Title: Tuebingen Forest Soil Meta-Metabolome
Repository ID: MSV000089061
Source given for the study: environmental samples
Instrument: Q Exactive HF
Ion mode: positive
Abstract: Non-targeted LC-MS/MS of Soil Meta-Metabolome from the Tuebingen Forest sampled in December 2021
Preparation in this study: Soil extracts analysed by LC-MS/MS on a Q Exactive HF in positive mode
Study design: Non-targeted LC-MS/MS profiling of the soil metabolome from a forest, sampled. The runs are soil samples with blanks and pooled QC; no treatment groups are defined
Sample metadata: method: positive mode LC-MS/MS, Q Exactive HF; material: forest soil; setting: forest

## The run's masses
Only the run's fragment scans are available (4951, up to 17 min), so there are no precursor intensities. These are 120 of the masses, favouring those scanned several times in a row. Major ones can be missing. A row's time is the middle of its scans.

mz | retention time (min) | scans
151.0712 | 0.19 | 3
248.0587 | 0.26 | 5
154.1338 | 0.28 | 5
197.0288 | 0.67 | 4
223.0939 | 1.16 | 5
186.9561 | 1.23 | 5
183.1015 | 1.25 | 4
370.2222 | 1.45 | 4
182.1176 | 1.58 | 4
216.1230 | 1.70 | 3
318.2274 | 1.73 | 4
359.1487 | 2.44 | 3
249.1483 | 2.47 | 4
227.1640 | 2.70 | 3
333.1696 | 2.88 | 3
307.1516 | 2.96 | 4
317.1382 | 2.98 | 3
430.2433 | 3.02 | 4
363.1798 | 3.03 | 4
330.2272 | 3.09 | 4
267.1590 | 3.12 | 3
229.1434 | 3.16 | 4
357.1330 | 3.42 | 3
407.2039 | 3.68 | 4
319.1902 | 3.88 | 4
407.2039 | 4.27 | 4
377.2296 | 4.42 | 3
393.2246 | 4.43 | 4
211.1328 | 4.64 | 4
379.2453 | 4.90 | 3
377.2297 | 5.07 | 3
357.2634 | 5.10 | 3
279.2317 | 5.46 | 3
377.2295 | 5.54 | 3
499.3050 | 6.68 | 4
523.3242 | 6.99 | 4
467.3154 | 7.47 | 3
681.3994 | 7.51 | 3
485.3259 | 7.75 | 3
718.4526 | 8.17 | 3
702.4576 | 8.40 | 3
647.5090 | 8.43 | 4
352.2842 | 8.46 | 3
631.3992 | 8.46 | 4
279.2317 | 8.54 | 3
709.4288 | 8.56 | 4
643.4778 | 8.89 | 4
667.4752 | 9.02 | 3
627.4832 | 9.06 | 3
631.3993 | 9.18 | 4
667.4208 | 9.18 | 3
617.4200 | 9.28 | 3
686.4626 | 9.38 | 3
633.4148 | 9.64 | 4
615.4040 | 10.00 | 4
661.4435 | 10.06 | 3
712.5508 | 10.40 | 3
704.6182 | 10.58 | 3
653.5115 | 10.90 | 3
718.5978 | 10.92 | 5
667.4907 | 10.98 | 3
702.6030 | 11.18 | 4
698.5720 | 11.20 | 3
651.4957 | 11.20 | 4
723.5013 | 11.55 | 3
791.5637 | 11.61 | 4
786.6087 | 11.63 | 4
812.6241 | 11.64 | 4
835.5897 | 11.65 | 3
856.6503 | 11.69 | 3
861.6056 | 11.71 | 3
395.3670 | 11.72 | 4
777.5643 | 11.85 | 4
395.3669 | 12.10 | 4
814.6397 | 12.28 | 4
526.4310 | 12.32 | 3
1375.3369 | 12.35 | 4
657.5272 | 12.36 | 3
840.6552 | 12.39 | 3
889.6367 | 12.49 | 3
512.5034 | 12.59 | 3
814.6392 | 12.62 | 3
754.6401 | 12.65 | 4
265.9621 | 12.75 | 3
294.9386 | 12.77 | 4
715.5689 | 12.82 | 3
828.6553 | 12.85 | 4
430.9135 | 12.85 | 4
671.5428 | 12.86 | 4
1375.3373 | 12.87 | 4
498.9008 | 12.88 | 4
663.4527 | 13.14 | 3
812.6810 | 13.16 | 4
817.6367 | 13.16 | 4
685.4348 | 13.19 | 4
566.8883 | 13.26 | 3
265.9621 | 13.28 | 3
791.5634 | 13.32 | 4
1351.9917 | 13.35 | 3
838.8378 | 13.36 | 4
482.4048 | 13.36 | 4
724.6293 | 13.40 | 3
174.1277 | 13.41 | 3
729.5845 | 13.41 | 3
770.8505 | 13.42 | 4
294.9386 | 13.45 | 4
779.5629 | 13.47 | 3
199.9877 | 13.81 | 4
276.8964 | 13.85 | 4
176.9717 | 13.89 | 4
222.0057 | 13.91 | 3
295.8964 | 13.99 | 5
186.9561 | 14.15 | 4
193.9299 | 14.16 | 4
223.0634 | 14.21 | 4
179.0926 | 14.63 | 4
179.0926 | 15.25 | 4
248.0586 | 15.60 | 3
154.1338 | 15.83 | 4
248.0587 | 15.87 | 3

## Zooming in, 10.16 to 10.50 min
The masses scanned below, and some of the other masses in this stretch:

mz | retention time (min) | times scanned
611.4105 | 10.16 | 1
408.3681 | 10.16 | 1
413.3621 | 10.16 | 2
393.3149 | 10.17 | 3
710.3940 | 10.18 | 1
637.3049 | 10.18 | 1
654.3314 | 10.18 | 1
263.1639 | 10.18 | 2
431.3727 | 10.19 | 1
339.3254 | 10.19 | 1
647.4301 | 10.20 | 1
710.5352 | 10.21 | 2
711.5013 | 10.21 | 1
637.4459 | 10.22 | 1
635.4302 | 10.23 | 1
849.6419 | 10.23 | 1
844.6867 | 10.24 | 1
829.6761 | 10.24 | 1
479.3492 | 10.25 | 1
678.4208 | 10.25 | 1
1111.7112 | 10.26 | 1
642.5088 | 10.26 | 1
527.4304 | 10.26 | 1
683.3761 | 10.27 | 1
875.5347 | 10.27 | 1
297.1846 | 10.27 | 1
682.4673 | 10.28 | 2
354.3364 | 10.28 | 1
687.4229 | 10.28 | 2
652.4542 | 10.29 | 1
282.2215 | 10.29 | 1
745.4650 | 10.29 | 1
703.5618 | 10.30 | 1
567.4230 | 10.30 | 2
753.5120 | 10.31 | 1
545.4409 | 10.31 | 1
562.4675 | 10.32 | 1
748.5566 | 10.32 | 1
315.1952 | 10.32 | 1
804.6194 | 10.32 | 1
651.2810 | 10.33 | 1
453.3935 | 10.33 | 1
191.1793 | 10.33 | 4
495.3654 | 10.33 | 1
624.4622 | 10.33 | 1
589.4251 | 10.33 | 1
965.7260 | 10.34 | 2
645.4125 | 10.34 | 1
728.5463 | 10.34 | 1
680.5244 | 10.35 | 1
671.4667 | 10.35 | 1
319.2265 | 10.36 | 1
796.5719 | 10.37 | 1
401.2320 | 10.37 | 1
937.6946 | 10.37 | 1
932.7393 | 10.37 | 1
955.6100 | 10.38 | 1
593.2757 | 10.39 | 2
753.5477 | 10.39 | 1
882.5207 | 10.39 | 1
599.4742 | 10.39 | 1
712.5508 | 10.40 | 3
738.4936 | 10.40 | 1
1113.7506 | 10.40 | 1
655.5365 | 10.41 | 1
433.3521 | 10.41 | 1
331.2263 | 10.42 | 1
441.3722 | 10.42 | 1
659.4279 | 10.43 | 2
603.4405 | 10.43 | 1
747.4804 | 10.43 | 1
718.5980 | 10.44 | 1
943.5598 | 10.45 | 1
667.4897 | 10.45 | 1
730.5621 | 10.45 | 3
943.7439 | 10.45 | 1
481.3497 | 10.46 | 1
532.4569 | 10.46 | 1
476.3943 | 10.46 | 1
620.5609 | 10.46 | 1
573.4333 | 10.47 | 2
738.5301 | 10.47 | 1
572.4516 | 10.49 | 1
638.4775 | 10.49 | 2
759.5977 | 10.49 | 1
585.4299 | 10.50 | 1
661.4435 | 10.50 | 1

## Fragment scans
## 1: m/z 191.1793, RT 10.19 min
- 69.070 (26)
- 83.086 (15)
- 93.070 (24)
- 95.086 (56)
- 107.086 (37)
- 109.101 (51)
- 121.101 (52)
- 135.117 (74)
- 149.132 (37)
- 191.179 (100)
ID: Ion formula C14H23+; adduct and structure open.
Fragment ions: 191.179: precursor | 149.132: C11H17+ | 109.101: C8H13+ | 107.086: C8H11+ | 95.086: C7H11+ | 93.070: C7H9+ | 83.086: C6H11+ | 69.070: C5H9+

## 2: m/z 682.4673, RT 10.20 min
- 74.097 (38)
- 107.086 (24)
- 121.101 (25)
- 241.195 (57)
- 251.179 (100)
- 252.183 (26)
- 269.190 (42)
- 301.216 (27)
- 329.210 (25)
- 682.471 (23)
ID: Ion formula C41H64NO7+; adduct and structure open. This scan alone may not settle the call.
Fragment ions: 682.471: precursor | 301.216: C20H29O2+ | 269.190: C19H25O+ | 251.179: C19H23+ | 241.195: C18H25+ | 107.086: C8H11+

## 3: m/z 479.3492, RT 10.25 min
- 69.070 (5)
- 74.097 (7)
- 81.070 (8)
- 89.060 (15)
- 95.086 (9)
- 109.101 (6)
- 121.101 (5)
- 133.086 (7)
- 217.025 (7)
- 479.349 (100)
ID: C30H48NaO3+; most likely C30H48O3 as [M+Na]+. No structure assigned.
Fragment ions: 479.349: precursor | 109.101: C8H13+ | 95.086: C7H11+ | 81.070: C6H9+ | 69.070: C5H9+

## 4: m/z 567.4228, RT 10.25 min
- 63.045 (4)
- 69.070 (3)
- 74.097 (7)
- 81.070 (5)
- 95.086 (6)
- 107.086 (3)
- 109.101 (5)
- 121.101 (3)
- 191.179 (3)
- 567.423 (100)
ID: Small ions: 109.101 C8H13+, 107.086 C8H11+, 95.086 C7H11+, 81.070 C6H9+, 74.097 C4H12N+.

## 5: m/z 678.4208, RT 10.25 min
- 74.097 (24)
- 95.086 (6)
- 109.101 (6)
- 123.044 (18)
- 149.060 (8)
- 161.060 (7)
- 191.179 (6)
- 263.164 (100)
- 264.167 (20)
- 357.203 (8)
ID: Tentative composition C37H60NO10+. This scan alone may not settle the call.
Fragment ions: 263.164: C16H23O3+ | 191.179: C14H23+ | 161.060: C10H9O2+ | 149.060: C9H9O2+ | 123.044: C7H7O2+ | 109.101: C8H13+ | 95.086: C7H11+

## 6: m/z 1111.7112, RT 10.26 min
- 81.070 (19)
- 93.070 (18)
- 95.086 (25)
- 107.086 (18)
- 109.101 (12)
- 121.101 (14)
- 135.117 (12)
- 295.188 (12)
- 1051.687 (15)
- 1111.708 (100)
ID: Small ions: 109.101 C8H13+, 107.086 C8H11+, 95.086 C7H11+, 93.070 C7H9+, 81.070 C6H9+.

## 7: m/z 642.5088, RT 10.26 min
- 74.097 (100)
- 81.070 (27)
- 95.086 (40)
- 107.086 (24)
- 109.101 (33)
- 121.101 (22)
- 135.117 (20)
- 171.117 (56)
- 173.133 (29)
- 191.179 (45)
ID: Tentative composition C40H68NO5+.
Fragment ions: 191.179: C14H23+ | 109.101: C8H13+ | 107.086: C8H11+ | 95.086: C7H11+ | 81.070: C6H9+ | 74.097: C4H12N+

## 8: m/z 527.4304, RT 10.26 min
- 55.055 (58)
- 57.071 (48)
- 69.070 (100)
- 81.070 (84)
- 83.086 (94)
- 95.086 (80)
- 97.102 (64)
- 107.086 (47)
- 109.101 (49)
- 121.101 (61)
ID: Small ions: 109.101 C8H13+, 107.086 C8H11+, 97.102 C7H13+, 95.086 C7H11+, 83.086 C6H11+, 81.070 C6H9+.

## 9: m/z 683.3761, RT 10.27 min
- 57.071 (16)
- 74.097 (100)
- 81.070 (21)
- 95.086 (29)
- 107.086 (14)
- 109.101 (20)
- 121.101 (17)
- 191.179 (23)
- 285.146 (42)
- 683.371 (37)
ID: Tentative composition C37H56NaO10+. This ion alone may not settle the call.
Fragment ions: 683.371: precursor | 285.146: C16H22NaO3+ | 191.179: C14H23+ | 109.101: C8H13+ | 107.086: C8H11+ | 95.086: C7H11+ | 81.070: C6H9+ | 57.071: C4H9+

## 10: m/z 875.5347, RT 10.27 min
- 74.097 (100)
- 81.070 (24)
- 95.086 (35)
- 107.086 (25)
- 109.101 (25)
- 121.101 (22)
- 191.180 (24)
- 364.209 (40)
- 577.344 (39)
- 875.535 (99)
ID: Small ions: 109.101 C8H13+, 107.086 C8H11+, 95.086 C7H11+, 81.070 C6H9+, 74.097 C4H12N+.

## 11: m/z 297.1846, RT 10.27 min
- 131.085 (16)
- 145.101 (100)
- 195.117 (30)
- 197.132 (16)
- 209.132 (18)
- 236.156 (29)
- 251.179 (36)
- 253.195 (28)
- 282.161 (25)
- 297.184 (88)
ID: Ion formula C20H25O2+; adduct and structure open.
Fragment ions: 297.184: precursor | 282.161: C19H22O2+• | 253.195: C19H25+ | 251.179: C19H23+ | 236.156: C18H20+• | 209.132: C16H17+ | 197.132: C15H17+ | 195.117: C15H15+

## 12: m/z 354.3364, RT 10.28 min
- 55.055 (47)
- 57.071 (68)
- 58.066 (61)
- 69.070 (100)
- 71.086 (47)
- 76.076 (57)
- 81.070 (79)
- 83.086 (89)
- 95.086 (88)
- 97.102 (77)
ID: Ion formula C22H44NO2+; adduct and structure open.
Fragment ions: 97.102: C7H13+ | 95.086: C7H11+ | 83.086: C6H11+ | 81.070: C6H9+ | 76.076: C3H10NO+ | 71.086: C5H11+ | 69.070: C5H9+ | 58.066: C3H8N+ | 57.071: C4H9+ | 55.055: C4H7+

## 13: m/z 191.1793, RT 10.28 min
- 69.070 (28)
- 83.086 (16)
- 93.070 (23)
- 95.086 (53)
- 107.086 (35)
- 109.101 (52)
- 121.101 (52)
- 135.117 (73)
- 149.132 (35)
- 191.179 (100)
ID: Ion formula C14H23+; adduct and structure open.
Fragment ions: 191.179: precursor | 149.132: C11H17+ | 109.101: C8H13+ | 107.086: C8H11+ | 95.086: C7H11+ | 93.070: C7H9+ | 83.086: C6H11+ | 69.070: C5H9+

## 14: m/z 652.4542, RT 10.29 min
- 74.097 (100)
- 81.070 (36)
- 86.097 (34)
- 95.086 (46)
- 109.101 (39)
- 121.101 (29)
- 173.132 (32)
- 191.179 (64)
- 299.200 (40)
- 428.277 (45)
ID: Ion formula C40H62NO6+; adduct and structure open.
Fragment ions: 299.200: C20H27O2+ | 191.179: C14H23+ | 109.101: C8H13+ | 95.086: C7H11+ | 81.070: C6H9+

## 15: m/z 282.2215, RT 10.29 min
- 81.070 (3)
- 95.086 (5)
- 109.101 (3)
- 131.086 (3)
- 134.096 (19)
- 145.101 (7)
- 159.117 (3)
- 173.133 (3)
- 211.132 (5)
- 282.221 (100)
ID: Tentative composition C20H28N+.
Fragment ions: 282.221: precursor | 134.096: C9H12N+ | 109.101: C8H13+ | 95.086: C7H11+ | 81.070: C6H9+

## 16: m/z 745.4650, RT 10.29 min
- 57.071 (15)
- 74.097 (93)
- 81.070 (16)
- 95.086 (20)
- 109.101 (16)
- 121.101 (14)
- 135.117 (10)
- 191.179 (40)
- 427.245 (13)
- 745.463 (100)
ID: Small ions: 109.101 C8H13+, 95.086 C7H11+, 81.070 C6H9+.

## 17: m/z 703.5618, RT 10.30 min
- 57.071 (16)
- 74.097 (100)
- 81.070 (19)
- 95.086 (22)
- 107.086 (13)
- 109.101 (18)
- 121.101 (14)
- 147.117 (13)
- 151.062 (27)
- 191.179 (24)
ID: Small ions: 151.062 C6H7N4O+, 109.101 C8H13+, 107.086 C8H11+, 95.086 C7H11+, 81.070 C6H9+, 74.097 C4H12N+.

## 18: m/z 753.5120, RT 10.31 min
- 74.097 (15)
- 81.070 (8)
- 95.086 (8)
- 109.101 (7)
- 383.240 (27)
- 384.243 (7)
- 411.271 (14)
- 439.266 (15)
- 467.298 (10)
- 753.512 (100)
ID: Small ions: 109.101 C8H13+, 95.086 C7H11+, 81.070 C6H9+, 74.097 C4H12N+.

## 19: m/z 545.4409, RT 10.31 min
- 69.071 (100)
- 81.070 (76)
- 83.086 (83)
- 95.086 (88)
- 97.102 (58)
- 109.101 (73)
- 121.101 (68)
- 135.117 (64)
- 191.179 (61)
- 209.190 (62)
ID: Small ions: 109.101 C8H13+, 97.102 C7H13+, 95.086 C7H11+, 83.086 C6H11+, 81.070 C6H9+.

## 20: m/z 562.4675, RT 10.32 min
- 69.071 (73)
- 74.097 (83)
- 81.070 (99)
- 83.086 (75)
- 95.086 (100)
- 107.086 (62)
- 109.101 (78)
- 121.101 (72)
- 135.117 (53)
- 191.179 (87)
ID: Candidate ion formulas, none certain: C31H64NO7+ 0.71. Under C31H64NO7+: assigned ions: 191.179 C14H23+, 109.101 C8H13+, 107.086 C8H11+, 95.086 C7H11+, 83.086 C6H11+, 81.070 C6H9+, 69.071 C5H9+.

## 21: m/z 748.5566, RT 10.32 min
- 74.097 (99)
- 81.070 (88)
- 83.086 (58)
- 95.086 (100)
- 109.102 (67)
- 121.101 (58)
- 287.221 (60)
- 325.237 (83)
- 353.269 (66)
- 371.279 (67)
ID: Small ions: 109.102 C8H13+, 95.086 C7H11+, 83.086 C6H11+, 81.070 C6H9+.

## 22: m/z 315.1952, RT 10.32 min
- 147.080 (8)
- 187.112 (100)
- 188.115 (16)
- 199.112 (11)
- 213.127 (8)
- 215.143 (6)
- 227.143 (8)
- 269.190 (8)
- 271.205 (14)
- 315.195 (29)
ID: Formula C20H26O3, ion [M+H]+. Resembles 1,4a-dimethyl-9-oxo-7-propan-2-yl-3,4,10,10a-tetrahydro-2H-phenanthrene-1-carboxylic acid (CC(C)c1ccc2c(c1)C(=O)CC1C(C)(C(=O)O)CCCC21C) but not peak for peak; possibly an isomer. (Lipids and lipid-like molecules > Prenol lipids).
Fragment ions: 315.195: precursor | 271.205: C19H27O+ | 269.190: C19H25O+ | 227.143: C16H19O+ | 215.143: C15H19O+ | 213.127: C15H17O+ | 199.112: C14H15O+ | 187.112: C13H15O+ | 147.080: C10H11O+

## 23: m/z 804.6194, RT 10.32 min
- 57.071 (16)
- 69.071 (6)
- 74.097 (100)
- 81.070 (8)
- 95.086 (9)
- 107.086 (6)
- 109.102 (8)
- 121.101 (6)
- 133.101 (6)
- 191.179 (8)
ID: Tentative composition C44H86NO11+.
Fragment ions: 191.179: C14H23+ | 109.102: C8H13+ | 107.086: C8H11+ | 95.086: C7H11+ | 81.070: C6H9+ | 69.071: C5H9+ | 57.071: C4H9+

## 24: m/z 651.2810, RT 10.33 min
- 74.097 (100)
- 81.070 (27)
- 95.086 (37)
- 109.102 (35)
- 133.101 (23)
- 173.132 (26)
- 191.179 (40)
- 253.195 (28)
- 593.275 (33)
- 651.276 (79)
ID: Small ions: 109.102 C8H13+, 95.086 C7H11+, 81.070 C6H9+.

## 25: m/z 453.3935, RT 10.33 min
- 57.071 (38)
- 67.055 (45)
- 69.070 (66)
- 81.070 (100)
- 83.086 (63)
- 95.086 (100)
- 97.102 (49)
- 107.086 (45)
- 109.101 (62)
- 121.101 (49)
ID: A weak lead: FA 27:2;O2 methyl ester, C28H52O4, [M+H]+.
Fragment ions: 109.101: C8H13+ | 107.086: C8H11+ | 97.102: C7H13+ | 95.086: C7H11+ | 83.086: C6H11+ | 81.070: C6H9+ | 69.070: C5H9+ | 67.055: C5H7+ | 57.071: C4H9+

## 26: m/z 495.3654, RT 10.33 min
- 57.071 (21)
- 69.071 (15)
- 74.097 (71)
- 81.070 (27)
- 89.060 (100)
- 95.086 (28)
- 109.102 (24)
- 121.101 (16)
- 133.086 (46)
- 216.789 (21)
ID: Small ions: 109.102 C8H13+, 95.086 C7H11+, 89.060 C4H9O2+, 81.070 C6H9+. Commonly read as 89.060 (polyethylene glycol unit), though other structures fit.

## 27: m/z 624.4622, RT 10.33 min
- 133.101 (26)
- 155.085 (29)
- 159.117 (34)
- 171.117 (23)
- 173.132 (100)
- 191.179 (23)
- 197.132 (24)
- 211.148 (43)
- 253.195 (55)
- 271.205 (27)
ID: Candidate ion formulas, none certain: C39H62NO5+ 0.84. Under C39H62NO5+: assigned ions: 271.205 C19H27O+, 253.195 C19H25+, 211.148 C16H19+, 197.132 C15H17+, 191.179 C14H23+, 155.085 C12H11+.

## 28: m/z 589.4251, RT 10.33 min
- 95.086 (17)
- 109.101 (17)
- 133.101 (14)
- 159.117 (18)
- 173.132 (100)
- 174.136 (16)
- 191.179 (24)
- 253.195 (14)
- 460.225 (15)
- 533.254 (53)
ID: Small ions: 109.101 C8H13+, 95.086 C7H11+.

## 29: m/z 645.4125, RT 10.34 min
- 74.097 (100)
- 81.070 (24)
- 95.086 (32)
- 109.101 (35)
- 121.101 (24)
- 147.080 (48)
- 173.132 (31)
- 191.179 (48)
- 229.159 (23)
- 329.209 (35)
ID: Small ions: 147.080 C10H11O+, 109.101 C8H13+, 95.086 C7H11+, 81.070 C6H9+, 74.097 C4H12N+.

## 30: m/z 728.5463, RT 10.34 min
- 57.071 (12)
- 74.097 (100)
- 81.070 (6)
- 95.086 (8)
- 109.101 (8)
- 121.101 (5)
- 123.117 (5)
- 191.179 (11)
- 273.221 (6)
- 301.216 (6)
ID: Candidate ion formulas, none certain: C44H74NO7+ 0.66. If right, neutral C44H73NO7, [M+H]+. Under C44H74NO7+: fragments: 301.216 C20H29O2+, 273.221 C19H29O+, 191.179 C14H23+, 109.101 C8H13+, 95.086 C7H11+, 81.070 C6H9+, 74.097 C4H12N+, 57.071 C4H9+.

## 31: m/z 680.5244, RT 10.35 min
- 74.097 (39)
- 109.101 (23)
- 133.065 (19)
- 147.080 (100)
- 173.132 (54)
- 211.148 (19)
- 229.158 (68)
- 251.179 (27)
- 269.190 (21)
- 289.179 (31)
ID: Small ions: 147.080 C10H11O+, 109.101 C8H13+, 74.097 C4H12N+.

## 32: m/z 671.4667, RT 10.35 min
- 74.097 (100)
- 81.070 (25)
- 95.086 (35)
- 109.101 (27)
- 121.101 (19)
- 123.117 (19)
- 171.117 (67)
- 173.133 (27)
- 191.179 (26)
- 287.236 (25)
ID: Small ions: 109.101 C8H13+, 95.086 C7H11+, 81.070 C6H9+.

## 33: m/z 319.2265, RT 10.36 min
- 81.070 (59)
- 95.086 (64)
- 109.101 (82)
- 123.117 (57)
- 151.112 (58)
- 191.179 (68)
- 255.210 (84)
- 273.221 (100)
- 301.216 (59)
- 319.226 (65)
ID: C20H31O3+; most likely C20H30O3 as [M+H]+. No structure assigned.
Fragment ions: 319.226: precursor | 301.216: C20H29O2+ | 273.221: C19H29O+ | 255.210: C19H27+ | 191.179: C14H23+ | 151.112: C10H15O+ | 109.101: C8H13+ | 95.086: C7H11+ | 81.070: C6H9+
Structure candidates, most likely first: Isosteviol, CC12CCC3C(CCC4C(C)(C(=O)O)CCCC34C)(CC1=O)C2 as [M+H]+: 0.12 | Steviol, C=C1CC23CCC4C(C)(C(=O)O)CCCC4(C)C2CCC1(O)C3 as [M+H]+: 0.09 | C=C1CCC2C(C)(C(=O)O)CCCC2(C)C1CCC(=CCO)CO as [M+H-H2O]+: 0.07 | CC(C)C1=CC2(O)CCC3C(C)(C)CCCC34C(=O)OC24CC1 as [M+H]+: 0.05 | other: 0.67

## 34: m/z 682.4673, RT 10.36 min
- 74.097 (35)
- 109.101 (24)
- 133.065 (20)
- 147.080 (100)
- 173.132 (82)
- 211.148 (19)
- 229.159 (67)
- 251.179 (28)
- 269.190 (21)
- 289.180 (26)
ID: Ion formula C41H64NO7+; adduct and structure open.
Fragment ions: 289.180: C18H25O3+ | 269.190: C19H25O+ | 251.179: C19H23+ | 229.159: C16H21O+ | 211.148: C16H19+ | 147.080: C10H11O+ | 133.065: C9H9O+ | 109.101: C8H13+

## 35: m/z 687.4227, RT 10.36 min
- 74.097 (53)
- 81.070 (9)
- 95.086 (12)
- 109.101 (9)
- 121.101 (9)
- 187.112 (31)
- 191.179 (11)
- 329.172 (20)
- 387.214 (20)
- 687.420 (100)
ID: C41H60NaO7+; most likely C41H60O7 as [M+Na]+. No structure assigned. This ion alone may not settle the call.
Fragment ions: 687.420: precursor | 387.214: C21H32NaO5+ | 329.172: C18H26NaO4+ | 191.179: C14H23+ | 187.112: C13H15O+ | 109.101: C8H13+ | 95.086: C7H11+ | 81.070: C6H9+

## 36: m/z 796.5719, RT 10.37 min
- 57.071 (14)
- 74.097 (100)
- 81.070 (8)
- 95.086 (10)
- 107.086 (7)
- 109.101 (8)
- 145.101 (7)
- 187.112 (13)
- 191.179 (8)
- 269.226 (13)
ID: Small ions: 109.101 C8H13+, 107.086 C8H11+, 95.086 C7H11+, 81.070 C6H9+, 74.097 C4H12N+.

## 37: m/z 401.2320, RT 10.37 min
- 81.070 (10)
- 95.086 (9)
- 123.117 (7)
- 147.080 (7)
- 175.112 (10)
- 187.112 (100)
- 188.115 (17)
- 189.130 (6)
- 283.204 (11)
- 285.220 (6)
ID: Tentatively Abiesadine q, CC(C)c1ccc2c(c1)C(=O)CC1C(C)(COC(=O)CCC(=O)O)CCCC21C or a related isomer (C24H32O5, [M+H]+). Likely class: Prenol lipids.
Fragment ions: 187.112: C13H15O+ | 175.112: C12H15O+ | 147.080: C10H11O+ | 95.086: C7H11+ | 81.070: C6H9+
Structure candidates for C24H32O5 [M+H]+, most likely first: Abiesadine q, CC(C)c1ccc2c(c1)C(=O)CC1C(C)(COC(=O)CCC(=O)O)CCCC21C: 0.25 | COC(=O)CC(=O)OCC1(C)CCCC2(C)c3ccc(C(C)C)cc3C(=O)CC12 (in silico): 0.04 | other: 0.71

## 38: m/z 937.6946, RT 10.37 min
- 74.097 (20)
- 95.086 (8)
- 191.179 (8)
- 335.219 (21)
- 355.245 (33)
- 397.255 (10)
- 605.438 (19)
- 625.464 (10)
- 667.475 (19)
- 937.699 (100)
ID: Small ions: 95.086 C7H11+, 74.097 C4H12N+.

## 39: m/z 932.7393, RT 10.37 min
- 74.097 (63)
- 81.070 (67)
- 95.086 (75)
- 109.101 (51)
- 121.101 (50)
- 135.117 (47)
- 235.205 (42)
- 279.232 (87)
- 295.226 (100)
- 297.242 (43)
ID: Small ions: 109.101 C8H13+, 95.086 C7H11+, 81.070 C6H9+, 74.097 C4H12N+.

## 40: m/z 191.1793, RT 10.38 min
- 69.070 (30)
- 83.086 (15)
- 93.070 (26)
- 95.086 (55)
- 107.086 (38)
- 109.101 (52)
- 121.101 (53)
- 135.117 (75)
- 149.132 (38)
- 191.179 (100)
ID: Ion formula C14H23+; adduct and structure open.
Fragment ions: 191.179: precursor | 149.132: C11H17+ | 109.101: C8H13+ | 107.086: C8H11+ | 95.086: C7H11+ | 93.070: C7H9+ | 83.086: C6H11+ | 69.070: C5H9+

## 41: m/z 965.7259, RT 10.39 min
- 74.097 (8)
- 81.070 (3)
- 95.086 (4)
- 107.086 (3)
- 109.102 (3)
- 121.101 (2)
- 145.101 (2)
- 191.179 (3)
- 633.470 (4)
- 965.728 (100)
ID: Small ions: 109.102 C8H13+, 107.086 C8H11+, 95.086 C7H11+, 81.070 C6H9+.

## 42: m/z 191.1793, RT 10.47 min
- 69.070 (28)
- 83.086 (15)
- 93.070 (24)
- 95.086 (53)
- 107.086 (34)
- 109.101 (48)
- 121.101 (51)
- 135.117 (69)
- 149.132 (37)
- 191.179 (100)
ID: Ion formula C14H23+; adduct and structure open.
Fragment ions: 191.179: precursor | 149.132: C11H17+ | 109.101: C8H13+ | 107.086: C8H11+ | 95.086: C7H11+ | 93.070: C7H9+ | 83.086: C6H11+ | 69.070: C5H9+

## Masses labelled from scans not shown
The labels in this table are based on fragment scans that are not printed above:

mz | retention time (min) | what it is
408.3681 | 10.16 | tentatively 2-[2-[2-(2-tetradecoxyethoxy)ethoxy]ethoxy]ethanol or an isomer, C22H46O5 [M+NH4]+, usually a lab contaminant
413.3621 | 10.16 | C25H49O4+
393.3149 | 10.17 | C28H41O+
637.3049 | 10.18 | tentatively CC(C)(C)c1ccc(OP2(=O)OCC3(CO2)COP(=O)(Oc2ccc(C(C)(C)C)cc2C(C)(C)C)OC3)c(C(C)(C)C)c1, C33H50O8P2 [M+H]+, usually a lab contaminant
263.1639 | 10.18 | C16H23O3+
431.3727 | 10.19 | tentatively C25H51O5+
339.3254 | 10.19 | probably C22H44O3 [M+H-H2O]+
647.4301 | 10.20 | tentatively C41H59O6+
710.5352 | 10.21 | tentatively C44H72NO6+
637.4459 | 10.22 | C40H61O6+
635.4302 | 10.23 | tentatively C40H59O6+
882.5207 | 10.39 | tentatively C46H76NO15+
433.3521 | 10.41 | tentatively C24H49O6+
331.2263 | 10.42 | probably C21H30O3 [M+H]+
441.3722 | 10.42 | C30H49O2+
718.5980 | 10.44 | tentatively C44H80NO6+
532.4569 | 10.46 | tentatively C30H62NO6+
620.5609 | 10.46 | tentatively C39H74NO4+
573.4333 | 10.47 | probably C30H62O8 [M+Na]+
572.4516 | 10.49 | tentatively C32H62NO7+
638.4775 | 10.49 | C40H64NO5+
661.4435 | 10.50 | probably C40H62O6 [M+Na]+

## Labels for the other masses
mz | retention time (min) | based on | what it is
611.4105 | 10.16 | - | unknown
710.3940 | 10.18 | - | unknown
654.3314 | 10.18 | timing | probably [M+NH4]+ of the molecule that gives 637.3049 (C33H50O8P2), usually a lab contaminant
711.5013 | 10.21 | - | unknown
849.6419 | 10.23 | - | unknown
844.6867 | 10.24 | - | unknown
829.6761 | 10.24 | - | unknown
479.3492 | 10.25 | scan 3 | probably C30H48O3 [M+Na]+
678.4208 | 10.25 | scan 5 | tentatively C37H60NO10+
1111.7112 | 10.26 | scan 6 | unknown
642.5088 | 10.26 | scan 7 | tentatively C40H68NO5+
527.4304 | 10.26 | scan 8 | unknown
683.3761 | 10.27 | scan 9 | tentatively C37H56NaO10+
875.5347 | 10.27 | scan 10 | unknown
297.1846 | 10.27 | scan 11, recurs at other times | C20H25O2+ (perhaps background, or a peak's tail)
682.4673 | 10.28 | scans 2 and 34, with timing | probably [M+NH4]+ of the molecule that gives 687.4229 (C41H60O7)
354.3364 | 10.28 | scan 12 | C22H44NO2+
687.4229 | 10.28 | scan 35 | probably C41H60O7 [M+Na]+
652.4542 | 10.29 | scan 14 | C40H62NO6+
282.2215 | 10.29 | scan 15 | tentatively C20H28N+
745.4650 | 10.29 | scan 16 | unknown
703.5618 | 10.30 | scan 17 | unknown
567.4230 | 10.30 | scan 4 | unknown
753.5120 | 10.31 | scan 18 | unknown
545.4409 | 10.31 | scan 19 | unknown
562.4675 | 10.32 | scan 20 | unknown
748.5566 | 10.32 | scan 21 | unknown
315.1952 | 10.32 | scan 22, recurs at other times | tentatively 1,4a-dimethyl-9-oxo-7-propan-2-yl-3,4,10,10a-tetrahydro-2H-phenanthrene-1-carboxylic acid or an isomer, C20H26O3 [M+H]+ (perhaps background, or a peak's tail)
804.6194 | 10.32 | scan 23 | tentatively C44H86NO11+
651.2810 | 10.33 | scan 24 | unknown
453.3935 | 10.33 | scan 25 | tentatively FA 27:2;O2 methyl ester, C28H52O4 [M+H]+
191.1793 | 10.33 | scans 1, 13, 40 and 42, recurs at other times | C14H23+ (perhaps background, or a peak's tail)
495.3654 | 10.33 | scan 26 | unknown
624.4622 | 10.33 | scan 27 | unknown
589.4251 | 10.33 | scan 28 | unknown
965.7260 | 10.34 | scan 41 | unknown
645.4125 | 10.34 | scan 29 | unknown
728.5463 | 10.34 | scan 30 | unknown
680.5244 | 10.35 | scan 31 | unknown
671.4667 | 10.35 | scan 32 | unknown
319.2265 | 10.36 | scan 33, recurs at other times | probably C20H30O3 [M+H]+ (perhaps background, or a peak's tail)
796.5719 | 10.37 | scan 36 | unknown
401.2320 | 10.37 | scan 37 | tentatively Abiesadine q or an isomer, C24H32O5 [M+H]+
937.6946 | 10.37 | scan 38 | unknown
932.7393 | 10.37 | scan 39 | unknown
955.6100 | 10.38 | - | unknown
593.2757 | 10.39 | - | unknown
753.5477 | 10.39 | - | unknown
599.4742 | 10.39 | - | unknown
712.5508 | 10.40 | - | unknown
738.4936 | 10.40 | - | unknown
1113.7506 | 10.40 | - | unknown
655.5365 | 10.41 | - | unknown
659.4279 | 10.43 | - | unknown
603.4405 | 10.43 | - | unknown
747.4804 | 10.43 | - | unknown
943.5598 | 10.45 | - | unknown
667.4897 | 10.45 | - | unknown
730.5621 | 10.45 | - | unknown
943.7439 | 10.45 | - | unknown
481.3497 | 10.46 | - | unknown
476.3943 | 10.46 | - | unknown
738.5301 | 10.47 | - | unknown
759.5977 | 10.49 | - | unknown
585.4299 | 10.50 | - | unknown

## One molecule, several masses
- At 10.18 min, 2 masses probably come from one molecule, tentatively CC(C)(C)c1ccc(OP2(=O)OCC3(CO2)COP(=O)(Oc2ccc(C(C)(C)C)cc2C(C)(C)C)OC3)c(C(C)(C)C)c1 (C33H50O8P2), usually a lab contaminant: 637.3049 [M+H]+ and 654.3314 [M+NH4]+.
- At 10.28 min, 2 masses probably come from one molecule, C41H60O7: 687.4229 [M+Na]+ and 682.4673 [M+NH4]+.